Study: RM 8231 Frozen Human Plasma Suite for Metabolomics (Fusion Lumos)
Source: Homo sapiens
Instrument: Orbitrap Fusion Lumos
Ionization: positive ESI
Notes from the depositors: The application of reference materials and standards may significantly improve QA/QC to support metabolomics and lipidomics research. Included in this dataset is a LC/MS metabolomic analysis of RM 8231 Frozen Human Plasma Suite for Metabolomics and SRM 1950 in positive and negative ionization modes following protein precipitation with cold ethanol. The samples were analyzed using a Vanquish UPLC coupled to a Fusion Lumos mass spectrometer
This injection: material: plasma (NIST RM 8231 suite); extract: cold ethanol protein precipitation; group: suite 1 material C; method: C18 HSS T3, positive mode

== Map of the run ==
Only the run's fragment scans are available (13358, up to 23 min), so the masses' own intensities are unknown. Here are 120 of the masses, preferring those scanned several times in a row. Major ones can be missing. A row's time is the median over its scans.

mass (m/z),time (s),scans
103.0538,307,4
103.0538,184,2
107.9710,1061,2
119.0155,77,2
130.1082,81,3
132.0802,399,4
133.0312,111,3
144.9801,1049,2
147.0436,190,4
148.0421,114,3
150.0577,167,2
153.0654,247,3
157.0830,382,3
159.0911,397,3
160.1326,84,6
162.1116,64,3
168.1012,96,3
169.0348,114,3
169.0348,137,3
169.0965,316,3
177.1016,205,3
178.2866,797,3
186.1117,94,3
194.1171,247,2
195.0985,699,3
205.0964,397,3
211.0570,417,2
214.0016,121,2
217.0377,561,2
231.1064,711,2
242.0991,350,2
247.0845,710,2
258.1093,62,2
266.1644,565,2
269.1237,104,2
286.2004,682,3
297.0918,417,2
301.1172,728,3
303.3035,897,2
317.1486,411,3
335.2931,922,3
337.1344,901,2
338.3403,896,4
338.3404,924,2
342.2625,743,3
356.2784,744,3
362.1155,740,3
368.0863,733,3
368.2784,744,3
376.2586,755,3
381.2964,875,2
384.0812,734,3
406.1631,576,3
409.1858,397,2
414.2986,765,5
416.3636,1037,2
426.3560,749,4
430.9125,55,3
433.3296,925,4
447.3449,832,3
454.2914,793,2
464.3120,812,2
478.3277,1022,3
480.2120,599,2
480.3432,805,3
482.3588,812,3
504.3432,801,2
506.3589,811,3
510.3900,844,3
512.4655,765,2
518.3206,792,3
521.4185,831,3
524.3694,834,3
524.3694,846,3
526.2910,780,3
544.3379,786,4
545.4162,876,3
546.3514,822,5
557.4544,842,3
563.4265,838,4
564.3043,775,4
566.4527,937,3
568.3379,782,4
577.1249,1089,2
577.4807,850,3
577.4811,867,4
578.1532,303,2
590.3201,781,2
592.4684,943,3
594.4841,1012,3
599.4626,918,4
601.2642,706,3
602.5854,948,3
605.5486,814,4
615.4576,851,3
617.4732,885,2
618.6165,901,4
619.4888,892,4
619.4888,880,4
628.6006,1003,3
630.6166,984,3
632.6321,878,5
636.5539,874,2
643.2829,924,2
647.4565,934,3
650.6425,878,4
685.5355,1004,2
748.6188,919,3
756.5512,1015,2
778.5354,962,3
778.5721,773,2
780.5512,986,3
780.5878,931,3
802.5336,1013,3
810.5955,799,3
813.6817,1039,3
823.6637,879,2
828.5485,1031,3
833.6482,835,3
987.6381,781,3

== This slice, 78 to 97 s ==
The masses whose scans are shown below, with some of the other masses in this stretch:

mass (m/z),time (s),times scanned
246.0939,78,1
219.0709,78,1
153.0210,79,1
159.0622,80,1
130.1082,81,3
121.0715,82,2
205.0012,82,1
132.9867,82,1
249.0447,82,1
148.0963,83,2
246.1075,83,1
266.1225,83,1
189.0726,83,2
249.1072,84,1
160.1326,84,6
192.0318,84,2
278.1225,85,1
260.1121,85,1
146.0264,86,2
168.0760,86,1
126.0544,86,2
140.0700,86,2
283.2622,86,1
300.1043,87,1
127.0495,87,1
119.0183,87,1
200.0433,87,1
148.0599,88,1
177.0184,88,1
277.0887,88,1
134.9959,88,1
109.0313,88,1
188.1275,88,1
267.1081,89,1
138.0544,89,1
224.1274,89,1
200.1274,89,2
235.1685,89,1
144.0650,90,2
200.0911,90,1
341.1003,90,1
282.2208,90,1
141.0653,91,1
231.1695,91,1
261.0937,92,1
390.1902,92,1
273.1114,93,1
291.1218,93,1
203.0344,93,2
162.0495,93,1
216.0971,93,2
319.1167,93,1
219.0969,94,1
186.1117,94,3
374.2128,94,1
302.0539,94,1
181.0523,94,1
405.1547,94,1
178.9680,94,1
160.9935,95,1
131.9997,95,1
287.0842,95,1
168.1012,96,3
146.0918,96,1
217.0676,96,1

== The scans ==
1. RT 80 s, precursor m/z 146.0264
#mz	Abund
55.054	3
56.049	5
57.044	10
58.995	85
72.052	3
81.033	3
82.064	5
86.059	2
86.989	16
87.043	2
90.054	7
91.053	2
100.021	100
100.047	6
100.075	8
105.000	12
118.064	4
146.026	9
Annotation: The ion is C5H8NO2S+. May be an in-source fragment. Confidence 1.00.
Peaks:
- m/z 146.026 C5H8NO2S+ (precursor)
- m/z 105.000 C3H5O2S+ (C2H3N lost)
- m/z 100.021 C4H6NS+ (CH2O2 lost)
- m/z 86.989 C3H3OS+ (C2H5NO lost)
- m/z 82.064 C5H8N+ (O2S lost)
- m/z 58.995 C2H3S+ (C3H5NO2 lost)
- m/z 56.049 C3H6N+ (C2H2O2S lost)

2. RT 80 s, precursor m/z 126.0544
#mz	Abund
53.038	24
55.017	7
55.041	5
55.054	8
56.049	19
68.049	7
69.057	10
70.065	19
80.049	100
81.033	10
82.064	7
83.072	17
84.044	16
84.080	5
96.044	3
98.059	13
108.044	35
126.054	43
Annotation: The ion is C6H8NO2+. Confidence 1.00.
Peaks:
- m/z 126.054 C6H8NO2+ (precursor)
- m/z 108.044 C6H6NO+ (H2O lost)
- m/z 98.059 C5H8NO+ (CO lost)
- m/z 84.044 C4H6NO+ (C2H2O lost)
- m/z 82.064 C5H8N+ (CO2 lost)
- m/z 81.033 C5H5O+ (CH3NO lost)
- m/z 80.049 C5H6N+ (CH2O2 lost)
- m/z 70.065 C4H8N+ (C2O2 lost)
- m/z 68.049 C4H6N+ (C2H2O2 lost)
- m/z 56.049 C3H6N+ (C3H2O2 lost)
- m/z 55.054 C4H7+ (C2HNO2 lost)
- m/z 55.017 C3H3O+ (C3H5NO lost)
- m/z 53.038 C4H5+ (C2H3NO2 lost)

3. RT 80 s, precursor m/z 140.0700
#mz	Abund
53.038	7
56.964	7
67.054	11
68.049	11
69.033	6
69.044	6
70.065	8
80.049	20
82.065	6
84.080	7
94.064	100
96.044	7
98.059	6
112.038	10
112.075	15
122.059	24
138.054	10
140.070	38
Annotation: The ion is C7H10NO2+. Confidence 1.00.
Peaks:
- m/z 140.070 C7H10NO2+ (precursor)
- m/z 122.059 C7H8NO+ (H2O lost)
- m/z 112.075 C6H10NO+ (CO lost)
- m/z 112.038 C5H6NO2+ (C2H4 lost)
- m/z 98.059 C5H8NO+ (C2H2O lost)
- m/z 96.044 C5H6NO+ (C2H4O lost)
- m/z 94.064 C6H8N+ (CH2O2 lost)
- m/z 84.080 C5H10N+ (C2O2 lost)
- m/z 82.065 C5H8N+ (C2H2O2 lost)
- m/z 80.049 C5H6N+ (C2H4O2 lost)
- m/z 70.065 C4H8N+ (C3H2O2 lost)
- m/z 69.033 C4H5O+ (C3H5NO lost)
- m/z 68.049 C4H6N+ (C3H4O2 lost)
- m/z 67.054 C5H7+ (C2H3NO2 lost)
- m/z 53.038 C4H5+ (C3H5NO2 lost)

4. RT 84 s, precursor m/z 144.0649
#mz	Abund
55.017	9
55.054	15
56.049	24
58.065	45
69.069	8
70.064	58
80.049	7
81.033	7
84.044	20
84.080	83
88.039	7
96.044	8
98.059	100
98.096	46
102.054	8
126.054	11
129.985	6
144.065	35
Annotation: The ion is C6H10NO3+. Confidence 0.95.
Peaks:
- m/z 144.065 C6H10NO3+ (precursor)
- m/z 126.054 C6H8NO2+ (H2O lost)
- m/z 102.054 C4H8NO2+ (C2H2O lost)
- m/z 98.059 C5H8NO+ (CH2O2 lost)
- m/z 96.044 C5H6NO+ (CH4O2 lost)
- m/z 88.039 C3H6NO2+ (C3H4O lost)
- m/z 84.044 C4H6NO+ (C2H4O2 lost)
- m/z 81.033 C5H5O+ (CH5NO2 lost)
- m/z 80.049 C5H6N+ (CH2O2 + H2O lost)
- m/z 70.064 C4H8N+ (C2H2O3 lost)
- m/z 69.069 C5H9+ (CHNO3 lost)
- m/z 58.065 C3H8N+ (C3H2O3 lost)
- m/z 56.049 C3H6N+ (C3H4O3 lost)
- m/z 55.054 C4H7+ (C2H3NO3 lost)
- m/z 55.017 C3H3O+ (C3H7NO2 lost)

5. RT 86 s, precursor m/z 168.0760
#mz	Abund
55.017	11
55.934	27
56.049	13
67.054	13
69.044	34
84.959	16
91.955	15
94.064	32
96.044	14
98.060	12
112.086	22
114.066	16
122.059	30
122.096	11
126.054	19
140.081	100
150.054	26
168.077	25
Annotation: Tentative composition C7H10N3O2+. Confidence 0.74.
Peaks:
- m/z 168.077 C7H10N3O2+ (precursor)
- m/z 140.081 C6H10N3O+ (CO lost)
- m/z 126.054 C6H8NO2+ (CH2N2 lost)
- m/z 114.066 C4H8N3O+ (C3H2O lost)
- m/z 112.086 C5H10N3+ (C2O2 lost)
- m/z 98.060 C5H8NO+ (C2H2N2O lost)
- m/z 96.044 C5H6NO+ (C2H4N2O lost)
- m/z 94.064 C6H8N+ (CH2N2O2 lost)
- m/z 69.044 C3H5N2+ (C4H5NO2 lost)
- m/z 67.054 C5H7+ (C2H3N3O2 lost)
- m/z 56.049 C3H6N+ (C4H4N2O2 lost)
- m/z 55.017 C3H3O+ (C4H7N3O lost)

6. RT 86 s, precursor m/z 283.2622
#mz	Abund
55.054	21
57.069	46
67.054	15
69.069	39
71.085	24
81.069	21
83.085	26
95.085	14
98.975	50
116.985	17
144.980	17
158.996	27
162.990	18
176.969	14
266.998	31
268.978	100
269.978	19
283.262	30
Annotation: Tentative composition C18H35O2+. This scan alone may not settle the call.

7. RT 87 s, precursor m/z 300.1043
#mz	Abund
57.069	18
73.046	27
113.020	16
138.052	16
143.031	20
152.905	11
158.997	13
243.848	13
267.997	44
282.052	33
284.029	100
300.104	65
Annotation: The ion is C11H19NNaO7+. This ion alone may not settle the call.

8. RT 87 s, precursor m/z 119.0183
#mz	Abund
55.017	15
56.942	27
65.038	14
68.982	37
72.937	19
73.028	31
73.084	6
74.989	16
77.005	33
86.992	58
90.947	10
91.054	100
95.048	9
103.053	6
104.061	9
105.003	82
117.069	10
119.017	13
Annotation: Probably not a sample metabolite as such: magnesium adduct ion, MgC2H7O4+. Confidence 0.87.

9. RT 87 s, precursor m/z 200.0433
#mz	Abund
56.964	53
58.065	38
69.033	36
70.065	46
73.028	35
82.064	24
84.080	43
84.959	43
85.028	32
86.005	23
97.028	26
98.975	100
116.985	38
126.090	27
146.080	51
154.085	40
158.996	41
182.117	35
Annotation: Small ions: 97.028 C5H5O2+, 69.033 C4H5O+. No formula scored well. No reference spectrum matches.

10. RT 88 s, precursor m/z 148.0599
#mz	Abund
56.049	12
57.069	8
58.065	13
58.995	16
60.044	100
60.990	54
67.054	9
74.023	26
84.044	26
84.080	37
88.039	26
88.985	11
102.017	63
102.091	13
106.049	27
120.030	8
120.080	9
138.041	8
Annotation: Likely formula C5H9NO4 ([M+H]+, ion C5H10NO4+). Confidence 0.91.
Peaks:
- m/z 106.049 C3H8NO3+ (C2H2O lost)
- m/z 88.039 C3H6NO2+ (C2H4O2 lost)
- m/z 84.044 C4H6NO+ (CH2O2 + H2O lost)
- m/z 74.023 C2H4NO2+ (C3H6O2 lost)
- m/z 60.044 C2H6NO+ (C3H4O3 lost)
- m/z 58.065 C3H8N+ (C2H2O4 lost)
- m/z 57.069 C4H9+ (CHNO4 lost)
- m/z 56.049 C3H6N+ (C2H4O4 lost)
Candidates for C5H9NO4 [M+H]+, with the chance of each:
- N-acetylserine, CC(=O)NC(CO)C(=O)O, p=0.28
- glutamic acid, NC(CCC(=O)O)C(=O)O, p=0.04
- threo-beta-Methylaspartic acid, CC(C(=O)O)C(N)C(=O)O, p=0.04
- something else, p=0.64

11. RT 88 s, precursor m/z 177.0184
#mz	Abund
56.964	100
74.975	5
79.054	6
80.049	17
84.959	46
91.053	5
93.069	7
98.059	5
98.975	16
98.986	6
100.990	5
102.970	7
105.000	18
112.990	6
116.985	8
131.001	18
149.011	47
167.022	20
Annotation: Probably not a sample metabolite as such: calcium adduct ion, CaC4H8N3ONa+. Confidence 0.84.

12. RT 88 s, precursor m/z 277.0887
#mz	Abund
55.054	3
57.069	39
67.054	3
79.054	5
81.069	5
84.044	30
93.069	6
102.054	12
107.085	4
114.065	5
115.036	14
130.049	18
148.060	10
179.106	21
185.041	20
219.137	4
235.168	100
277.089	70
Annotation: Likely formula C9H18O8 ([M+Na]+, ion C9H18NaO8+).

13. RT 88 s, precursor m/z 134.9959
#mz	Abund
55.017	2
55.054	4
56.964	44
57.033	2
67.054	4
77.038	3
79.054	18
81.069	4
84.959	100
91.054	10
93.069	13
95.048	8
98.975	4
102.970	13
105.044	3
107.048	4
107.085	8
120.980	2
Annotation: Probably not a sample metabolite as such: calcium adduct ion, CaC2H7O4+. Confidence 0.78.

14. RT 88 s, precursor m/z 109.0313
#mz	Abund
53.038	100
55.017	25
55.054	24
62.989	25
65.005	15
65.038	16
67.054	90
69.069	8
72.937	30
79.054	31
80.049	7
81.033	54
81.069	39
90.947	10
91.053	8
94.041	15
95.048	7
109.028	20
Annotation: Losses from the precursor: C2H6O to 62.989. No formula scored well. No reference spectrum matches.

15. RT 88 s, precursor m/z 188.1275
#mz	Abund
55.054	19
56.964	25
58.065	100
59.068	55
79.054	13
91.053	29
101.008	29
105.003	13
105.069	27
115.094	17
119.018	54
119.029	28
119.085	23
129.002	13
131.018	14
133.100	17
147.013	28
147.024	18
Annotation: Tentative composition C9H18NO3+. Some main peaks are unassigned, so the spectrum may be mixed.

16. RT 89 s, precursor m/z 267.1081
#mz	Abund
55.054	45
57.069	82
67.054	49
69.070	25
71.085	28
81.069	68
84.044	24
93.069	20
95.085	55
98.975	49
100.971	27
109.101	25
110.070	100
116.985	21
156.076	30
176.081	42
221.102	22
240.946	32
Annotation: Likely formula C11H14N4O4 ([M+H]+, ion C11H15N4O4+). Confidence 0.73.
Peaks:
- m/z 221.102 C10H13N4O2+ (CH2O2 lost)
- m/z 176.081 C9H10N3O+ (C2H5NO3 lost)
- m/z 156.076 C6H10N3O2+ (C5H5NO2 lost)
- m/z 110.070 C5H8N3+ (C6H7NO4 lost)
- m/z 109.101 C8H13+ (C3H2N4O4 lost)
- m/z 95.085 C7H11+ (C4H4N4O4 lost)
- m/z 93.069 C7H9+ (C4H6N4O4 lost)
- m/z 84.044 C4H6NO+ (C7H9N3O3 lost)
- m/z 81.069 C6H9+ (C5H6N4O4 lost)
- m/z 71.085 C5H11+ (C6H4N4O4 lost)
- m/z 69.070 C5H9+ (C6H6N4O4 lost)
- m/z 67.054 C5H7+
- m/z 57.069 C4H9+
- m/z 55.054 C4H7+
Candidates for C11H14N4O4 [M+H]+, with the chance of each:
- O=C1CCC(C(=O)NC(Cc2cnc[nH]2)C(=O)O)N1, p=0.10
- something else, p=0.90

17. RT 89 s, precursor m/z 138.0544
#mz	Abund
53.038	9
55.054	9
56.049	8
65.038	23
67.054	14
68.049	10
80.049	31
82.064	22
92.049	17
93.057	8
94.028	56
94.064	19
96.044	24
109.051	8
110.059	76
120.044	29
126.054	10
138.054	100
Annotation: The ion is C7H8NO2+. Confidence 1.00.
Peaks:
- m/z 138.054 C7H8NO2+ (precursor)
- m/z 120.044 C7H6NO+ (H2O lost)
- m/z 110.059 C6H8NO+ (CO lost)
- m/z 109.051 C6H7NO+•
- m/z 96.044 C5H6NO+ (C2H2O lost)
- m/z 94.064 C6H8N+ (CO2 lost)
- m/z 94.028 C5H4NO+ (C2H4O lost)
- m/z 93.057 C6H7N+•
- m/z 92.049 C6H6N+ (CH2O2 lost)
- m/z 82.064 C5H8N+ (C2O2 lost)
- m/z 80.049 C5H6N+ (C2H2O2 lost)
- m/z 68.049 C4H6N+ (C3H2O2 lost)
- m/z 67.054 C5H7+ (C2HNO2 lost)
- m/z 65.038 C5H5+ (C2H3NO2 lost)
- m/z 56.049 C3H6N+ (C4H2O2 lost)
- m/z 55.054 C4H7+ (C3HNO2 lost)
- m/z 53.038 C4H5+ (C3H3NO2 lost)

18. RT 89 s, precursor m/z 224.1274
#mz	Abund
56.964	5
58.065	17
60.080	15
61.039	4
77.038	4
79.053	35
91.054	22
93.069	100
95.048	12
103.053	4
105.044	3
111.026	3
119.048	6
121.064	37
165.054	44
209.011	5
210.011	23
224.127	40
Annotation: The ion is C12H18NO3+. Confidence 1.00.
Peaks:
- m/z 224.127 C12H18NO3+ (precursor)
- m/z 165.054 C9H9O3+ (C3H9N lost)
- m/z 121.064 C8H9O+ (C4H9NO2 lost)
- m/z 119.048 C8H7O+ (C4H11NO2 lost)
- m/z 103.053 C8H7+ (C4H11NO3 lost)
- m/z 95.048 C6H7O+ (C6H11NO2 lost)
- m/z 93.069 C7H9+ (C5H9NO3 lost)
- m/z 91.054 C7H7+ (C5H11NO3 lost)
- m/z 79.053 C6H7+ (C6H11NO3 lost)
- m/z 77.038 C6H5+ (C6H13NO3 lost)
- m/z 60.080 C3H10N+ (C9H8O3 lost)
- m/z 58.065 C3H8N+ (C9H10O3 lost)
Candidates for C12H18NO3 [M]+, with the chance of each:
- tyrosine betaine, C[N+](C)(C)C(Cc1ccc(O)cc1)C(=O)O, p=0.10
- C[N+](C)(C)CC(OC(=O)O)c1ccccc1 (in silico), p=0.05
- something else, p=0.85

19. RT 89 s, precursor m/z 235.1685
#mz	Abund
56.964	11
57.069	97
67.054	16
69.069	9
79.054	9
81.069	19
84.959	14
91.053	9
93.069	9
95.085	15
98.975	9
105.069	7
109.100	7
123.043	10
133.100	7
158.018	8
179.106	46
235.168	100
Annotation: [M+H]+ of C15H22O2; a weak lead is 3,5-Ditert-butyl-4-hydroxybenzaldehyde, CC(C)(C)c1cc(C=O)cc(C(C)(C)C)c1O or something close to it. Confidence 0.53.
Peaks:
- m/z 235.168 C15H23O2+ (precursor)
- m/z 179.106 C11H15O2+ (C4H8 lost)
- m/z 133.100 C10H13+ (C5H10O2 lost)
- m/z 123.043 C7H7O2+ (C8H16 lost)
- m/z 109.100 C8H13+ (C7H10O2 lost)
- m/z 105.069 C8H9+ (C7H14O2 lost)
- m/z 95.085 C7H11+ (C8H12O2 lost)
- m/z 93.069 C7H9+ (C8H14O2 lost)
- m/z 91.053 C7H7+ (C8H16O2 lost)
- m/z 81.069 C6H9+ (C9H14O2 lost)
- m/z 79.054 C6H7+ (C9H16O2 lost)
- m/z 69.069 C5H9+ (C10H14O2 lost)
- m/z 67.054 C5H7+ (C10H16O2 lost)
- m/z 57.069 C4H9+ (C11H14O2 lost)
Candidates for C15H22O2 [M+H]+, with the chance of each:
- 3,5-Ditert-butyl-4-hydroxybenzaldehyde, CC(C)(C)c1cc(C=O)cc(C(C)(C)C)c1O, p=0.36
- 3,5-Di-tert-butylsalicylaldehyde, CC(C)(C)c1cc(C=O)c(O)c(C(C)(C)C)c1, p=0.12
- something else, p=0.52

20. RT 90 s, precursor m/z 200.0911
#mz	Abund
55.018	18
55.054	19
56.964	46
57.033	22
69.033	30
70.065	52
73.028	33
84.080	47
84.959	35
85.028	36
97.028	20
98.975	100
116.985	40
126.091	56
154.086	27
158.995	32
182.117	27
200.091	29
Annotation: The ion is C9H14NO4+. Confidence 0.94.
Peaks:
- m/z 200.091 C9H14NO4+ (precursor)
- m/z 154.086 C8H12NO2+ (CH2O2 lost)
- m/z 126.091 C7H12NO+ (C2H2O3 lost)
- m/z 97.028 C5H5O2+ (C4H9NO2 lost)
- m/z 85.028 C4H5O2+ (C5H9NO2 lost)
- m/z 84.080 C5H10N+ (C4H4O4 lost)
- m/z 73.028 C3H5O2+ (C6H9NO2 lost)
- m/z 70.065 C4H8N+ (C5H6O4 lost)
- m/z 69.033 C4H5O+ (C5H9NO3 lost)
- m/z 57.033 C3H5O+ (C6H9NO3 lost)
- m/z 55.054 C4H7+ (C5H7NO4 lost)
- m/z 55.018 C3H3O+ (C6H11NO3 lost)

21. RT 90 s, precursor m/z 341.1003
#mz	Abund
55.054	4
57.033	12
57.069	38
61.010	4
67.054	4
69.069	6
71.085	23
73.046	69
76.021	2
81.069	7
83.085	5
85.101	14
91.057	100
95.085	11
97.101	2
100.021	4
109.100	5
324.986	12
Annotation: Small ions: 95.085 C7H11+, 85.101 C6H13+, 83.085 C6H11+, 81.069 C6H9+, 71.085 C5H11+, 69.069 C5H9+, 57.069 C4H9+, 57.033 C3H5O+. No formula scored well. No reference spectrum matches.

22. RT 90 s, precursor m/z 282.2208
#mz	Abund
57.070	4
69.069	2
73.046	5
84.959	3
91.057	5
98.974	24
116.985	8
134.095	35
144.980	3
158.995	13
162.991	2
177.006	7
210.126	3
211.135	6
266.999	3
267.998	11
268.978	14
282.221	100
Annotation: The ion is C20H28N+.

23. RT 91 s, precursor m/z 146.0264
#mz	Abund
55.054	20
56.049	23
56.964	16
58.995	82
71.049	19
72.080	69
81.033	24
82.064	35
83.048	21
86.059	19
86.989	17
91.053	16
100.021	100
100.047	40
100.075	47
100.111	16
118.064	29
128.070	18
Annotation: Likely formula C5H7NO2S ([M+H]+, ion C5H8NO2S+). This scan alone may not settle the call. Confidence 0.74.
Peaks:
- m/z 100.021 C4H6NS+ (CH2O2 lost)
- m/z 86.989 C3H3OS+ (C2H5NO lost)
- m/z 86.059 C4H8NO+ (COS lost)
- m/z 83.048 C5H7O+ (HNOS lost)
- m/z 82.064 C5H8N+ (O2S lost)
- m/z 81.033 C5H5O+ (H3NOS lost)
- m/z 71.049 C4H7O+ (CHNOS lost)
- m/z 58.995 C2H3S+ (C3H5NO2 lost)
- m/z 56.049 C3H6N+ (C2H2O2S lost)
- m/z 55.054 C4H7+ (CHNO2S lost)

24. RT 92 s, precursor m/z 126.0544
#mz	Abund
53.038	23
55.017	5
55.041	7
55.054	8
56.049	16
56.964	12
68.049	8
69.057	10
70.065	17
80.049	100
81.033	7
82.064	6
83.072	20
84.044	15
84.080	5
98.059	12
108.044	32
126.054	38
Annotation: The ion is C6H8NO2+. Confidence 1.00.
Peaks:
- m/z 126.054 C6H8NO2+ (precursor)
- m/z 108.044 C6H6NO+ (H2O lost)
- m/z 98.059 C5H8NO+ (CO lost)
- m/z 84.044 C4H6NO+ (C2H2O lost)
- m/z 82.064 C5H8N+ (CO2 lost)
- m/z 81.033 C5H5O+ (CH3NO lost)
- m/z 80.049 C5H6N+ (CH2O2 lost)
- m/z 70.065 C4H8N+ (C2O2 lost)
- m/z 68.049 C4H6N+ (C2H2O2 lost)
- m/z 56.049 C3H6N+ (C3H2O2 lost)
- m/z 55.054 C4H7+ (C2HNO2 lost)
- m/z 55.017 C3H3O+ (C3H5NO lost)
- m/z 53.038 C4H5+ (C2H3NO2 lost)

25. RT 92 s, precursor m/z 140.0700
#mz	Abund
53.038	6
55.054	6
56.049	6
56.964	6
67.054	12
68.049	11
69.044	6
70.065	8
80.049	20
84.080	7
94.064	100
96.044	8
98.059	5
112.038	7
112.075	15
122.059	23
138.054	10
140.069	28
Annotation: The ion is C7H10NO2+. Confidence 1.00.
Peaks:
- m/z 140.069 C7H10NO2+ (precursor)
- m/z 122.059 C7H8NO+ (H2O lost)
- m/z 112.075 C6H10NO+ (CO lost)
- m/z 112.038 C5H6NO2+ (C2H4 lost)
- m/z 98.059 C5H8NO+ (C2H2O lost)
- m/z 96.044 C5H6NO+ (C2H4O lost)
- m/z 94.064 C6H8N+ (CH2O2 lost)
- m/z 84.080 C5H10N+ (C2O2 lost)
- m/z 80.049 C5H6N+ (C2H4O2 lost)
- m/z 70.065 C4H8N+ (C3H2O2 lost)
- m/z 68.049 C4H6N+ (C3H4O2 lost)
- m/z 67.054 C5H7+ (C2H3NO2 lost)
- m/z 56.049 C3H6N+ (C4H4O2 lost)
- m/z 55.054 C4H7+ (C3H3NO2 lost)
- m/z 53.038 C4H5+ (C3H5NO2 lost)
Candidates, with the chance of each:
- deferiprone, Cc1c(O)c(=O)ccn1C as [M+H]+, p=0.07
- 5-(hydroxymethyl)-1-methylpyrrole-2-carbaldehyde, Cn1c(C=O)ccc1CO as [M+H]+, p=0.06
- 1,4-dimethylpyridin-1-ium-2,3-diol, Cc1cc[n+](C)c(O)c1O as [M+H]+, p=0.03
- something else, p=0.84

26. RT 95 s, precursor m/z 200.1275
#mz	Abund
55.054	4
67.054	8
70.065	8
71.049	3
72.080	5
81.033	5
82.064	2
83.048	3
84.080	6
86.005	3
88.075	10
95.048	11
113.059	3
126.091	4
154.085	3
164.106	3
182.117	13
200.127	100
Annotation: The ion is C10H18NO3+. Confidence 1.00.
Peaks:
- m/z 200.127 C10H18NO3+ (precursor)
- m/z 182.117 C10H16NO2+ (H2O lost)
- m/z 164.106 C10H14NO+ (2 H2O lost)
- m/z 154.085 C8H12NO2+ (C2H6O lost)
- m/z 126.091 C7H12NO+ (C3H6O2 lost)
- m/z 113.059 C6H9O2+ (C4H9NO lost)
- m/z 95.048 C6H7O+ (C4H11NO2 lost)
- m/z 88.075 C4H10NO+ (C6H8O2 lost)
- m/z 84.080 C5H10N+ (C5H8O3 lost)
- m/z 83.048 C5H7O+ (C5H11NO2 lost)
- m/z 82.064 C5H8N+ (C5H10O3 lost)
- m/z 81.033 C5H5O+ (C5H13NO2 lost)
- m/z 72.080 C4H10N+ (C6H8O3 lost)
- m/z 71.049 C4H7O+ (C6H11NO2 lost)
- m/z 70.065 C4H8N+ (C6H10O3 lost)
- m/z 67.054 C5H7+ (C5H11NO3 lost)
- m/z 55.054 C4H7+ (C6H11NO3 lost)

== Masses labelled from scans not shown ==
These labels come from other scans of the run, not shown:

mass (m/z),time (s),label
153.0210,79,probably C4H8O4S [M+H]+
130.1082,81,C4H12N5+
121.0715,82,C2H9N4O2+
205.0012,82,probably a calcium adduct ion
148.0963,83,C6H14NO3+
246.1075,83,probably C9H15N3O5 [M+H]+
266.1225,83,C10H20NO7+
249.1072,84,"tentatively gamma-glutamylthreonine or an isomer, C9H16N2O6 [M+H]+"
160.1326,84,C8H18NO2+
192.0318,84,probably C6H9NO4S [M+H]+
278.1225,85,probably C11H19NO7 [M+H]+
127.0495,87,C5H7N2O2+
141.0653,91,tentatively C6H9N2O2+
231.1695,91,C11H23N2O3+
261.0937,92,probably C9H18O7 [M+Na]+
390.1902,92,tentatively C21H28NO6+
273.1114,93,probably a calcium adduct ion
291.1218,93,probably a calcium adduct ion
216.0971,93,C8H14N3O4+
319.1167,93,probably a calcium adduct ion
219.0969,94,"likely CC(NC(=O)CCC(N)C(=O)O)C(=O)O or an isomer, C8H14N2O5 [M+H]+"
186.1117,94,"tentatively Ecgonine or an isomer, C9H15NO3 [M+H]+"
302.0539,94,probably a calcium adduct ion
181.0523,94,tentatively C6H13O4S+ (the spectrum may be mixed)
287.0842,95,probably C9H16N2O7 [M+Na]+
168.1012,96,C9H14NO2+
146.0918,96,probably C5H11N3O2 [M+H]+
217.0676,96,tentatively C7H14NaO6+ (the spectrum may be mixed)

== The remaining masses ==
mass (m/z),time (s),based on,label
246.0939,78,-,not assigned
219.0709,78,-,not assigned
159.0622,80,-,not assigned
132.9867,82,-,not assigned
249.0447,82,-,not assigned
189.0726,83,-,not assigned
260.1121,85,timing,probably [M+H-H2O]+ of the molecule that gives 278.1225 (C11H19NO7)
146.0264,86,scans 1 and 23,probably C5H7NO2S [M+H]+
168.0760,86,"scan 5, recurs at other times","tentatively C7H10N3O2+ (perhaps background, or a peak's tail)"
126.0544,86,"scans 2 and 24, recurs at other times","C6H8NO2+ (perhaps background, or a peak's tail)"
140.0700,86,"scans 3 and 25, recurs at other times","C7H10NO2+ (perhaps background, or a peak's tail)"
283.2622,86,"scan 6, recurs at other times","tentatively C18H35O2+ (perhaps background, or a peak's tail)"
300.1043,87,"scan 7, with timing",probably [M+Na]+ of the molecule that gives 278.1225 (C11H19NO7)
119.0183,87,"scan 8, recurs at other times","probably a magnesium adduct ion (perhaps background, or a peak's tail)"
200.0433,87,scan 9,not assigned
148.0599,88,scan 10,probably C5H9NO4 [M+H]+
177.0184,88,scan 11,probably a calcium adduct ion
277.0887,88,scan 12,probably C9H18O8 [M+Na]+
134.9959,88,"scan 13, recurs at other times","probably a calcium adduct ion (perhaps background, or a peak's tail)"
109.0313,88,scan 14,not assigned
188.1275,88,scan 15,tentatively C9H18NO3+ (the spectrum may be mixed)
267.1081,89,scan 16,probably C11H14N4O4 [M+H]+
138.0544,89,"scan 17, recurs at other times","C7H8NO2+ (perhaps background, or a peak's tail)"
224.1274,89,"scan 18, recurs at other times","C12H18NO3+ (perhaps background, or a peak's tail)"
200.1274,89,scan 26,C10H18NO3+
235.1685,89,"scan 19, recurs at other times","tentatively 3,5-Ditert-butyl-4-hydroxybenzaldehyde or an isomer, C15H22O2 [M+H]+, usually a lab contaminant (perhaps background, or a peak's tail)"
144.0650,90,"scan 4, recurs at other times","C6H10NO3+ (perhaps background, or a peak's tail)"
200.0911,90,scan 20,C9H14NO4+
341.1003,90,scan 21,not assigned
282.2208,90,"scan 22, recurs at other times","probably C20H28N+ (perhaps background, or a peak's tail)"
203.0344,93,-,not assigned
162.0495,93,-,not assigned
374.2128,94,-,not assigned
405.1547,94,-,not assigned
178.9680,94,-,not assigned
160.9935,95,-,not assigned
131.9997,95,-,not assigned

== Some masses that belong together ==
- At 85 s, 3 masses probably come from one molecule, C11H19NO7: 278.1225 [M+H]+, 300.1043 [M+Na]+ and 260.1121 [M+H-H2O]+.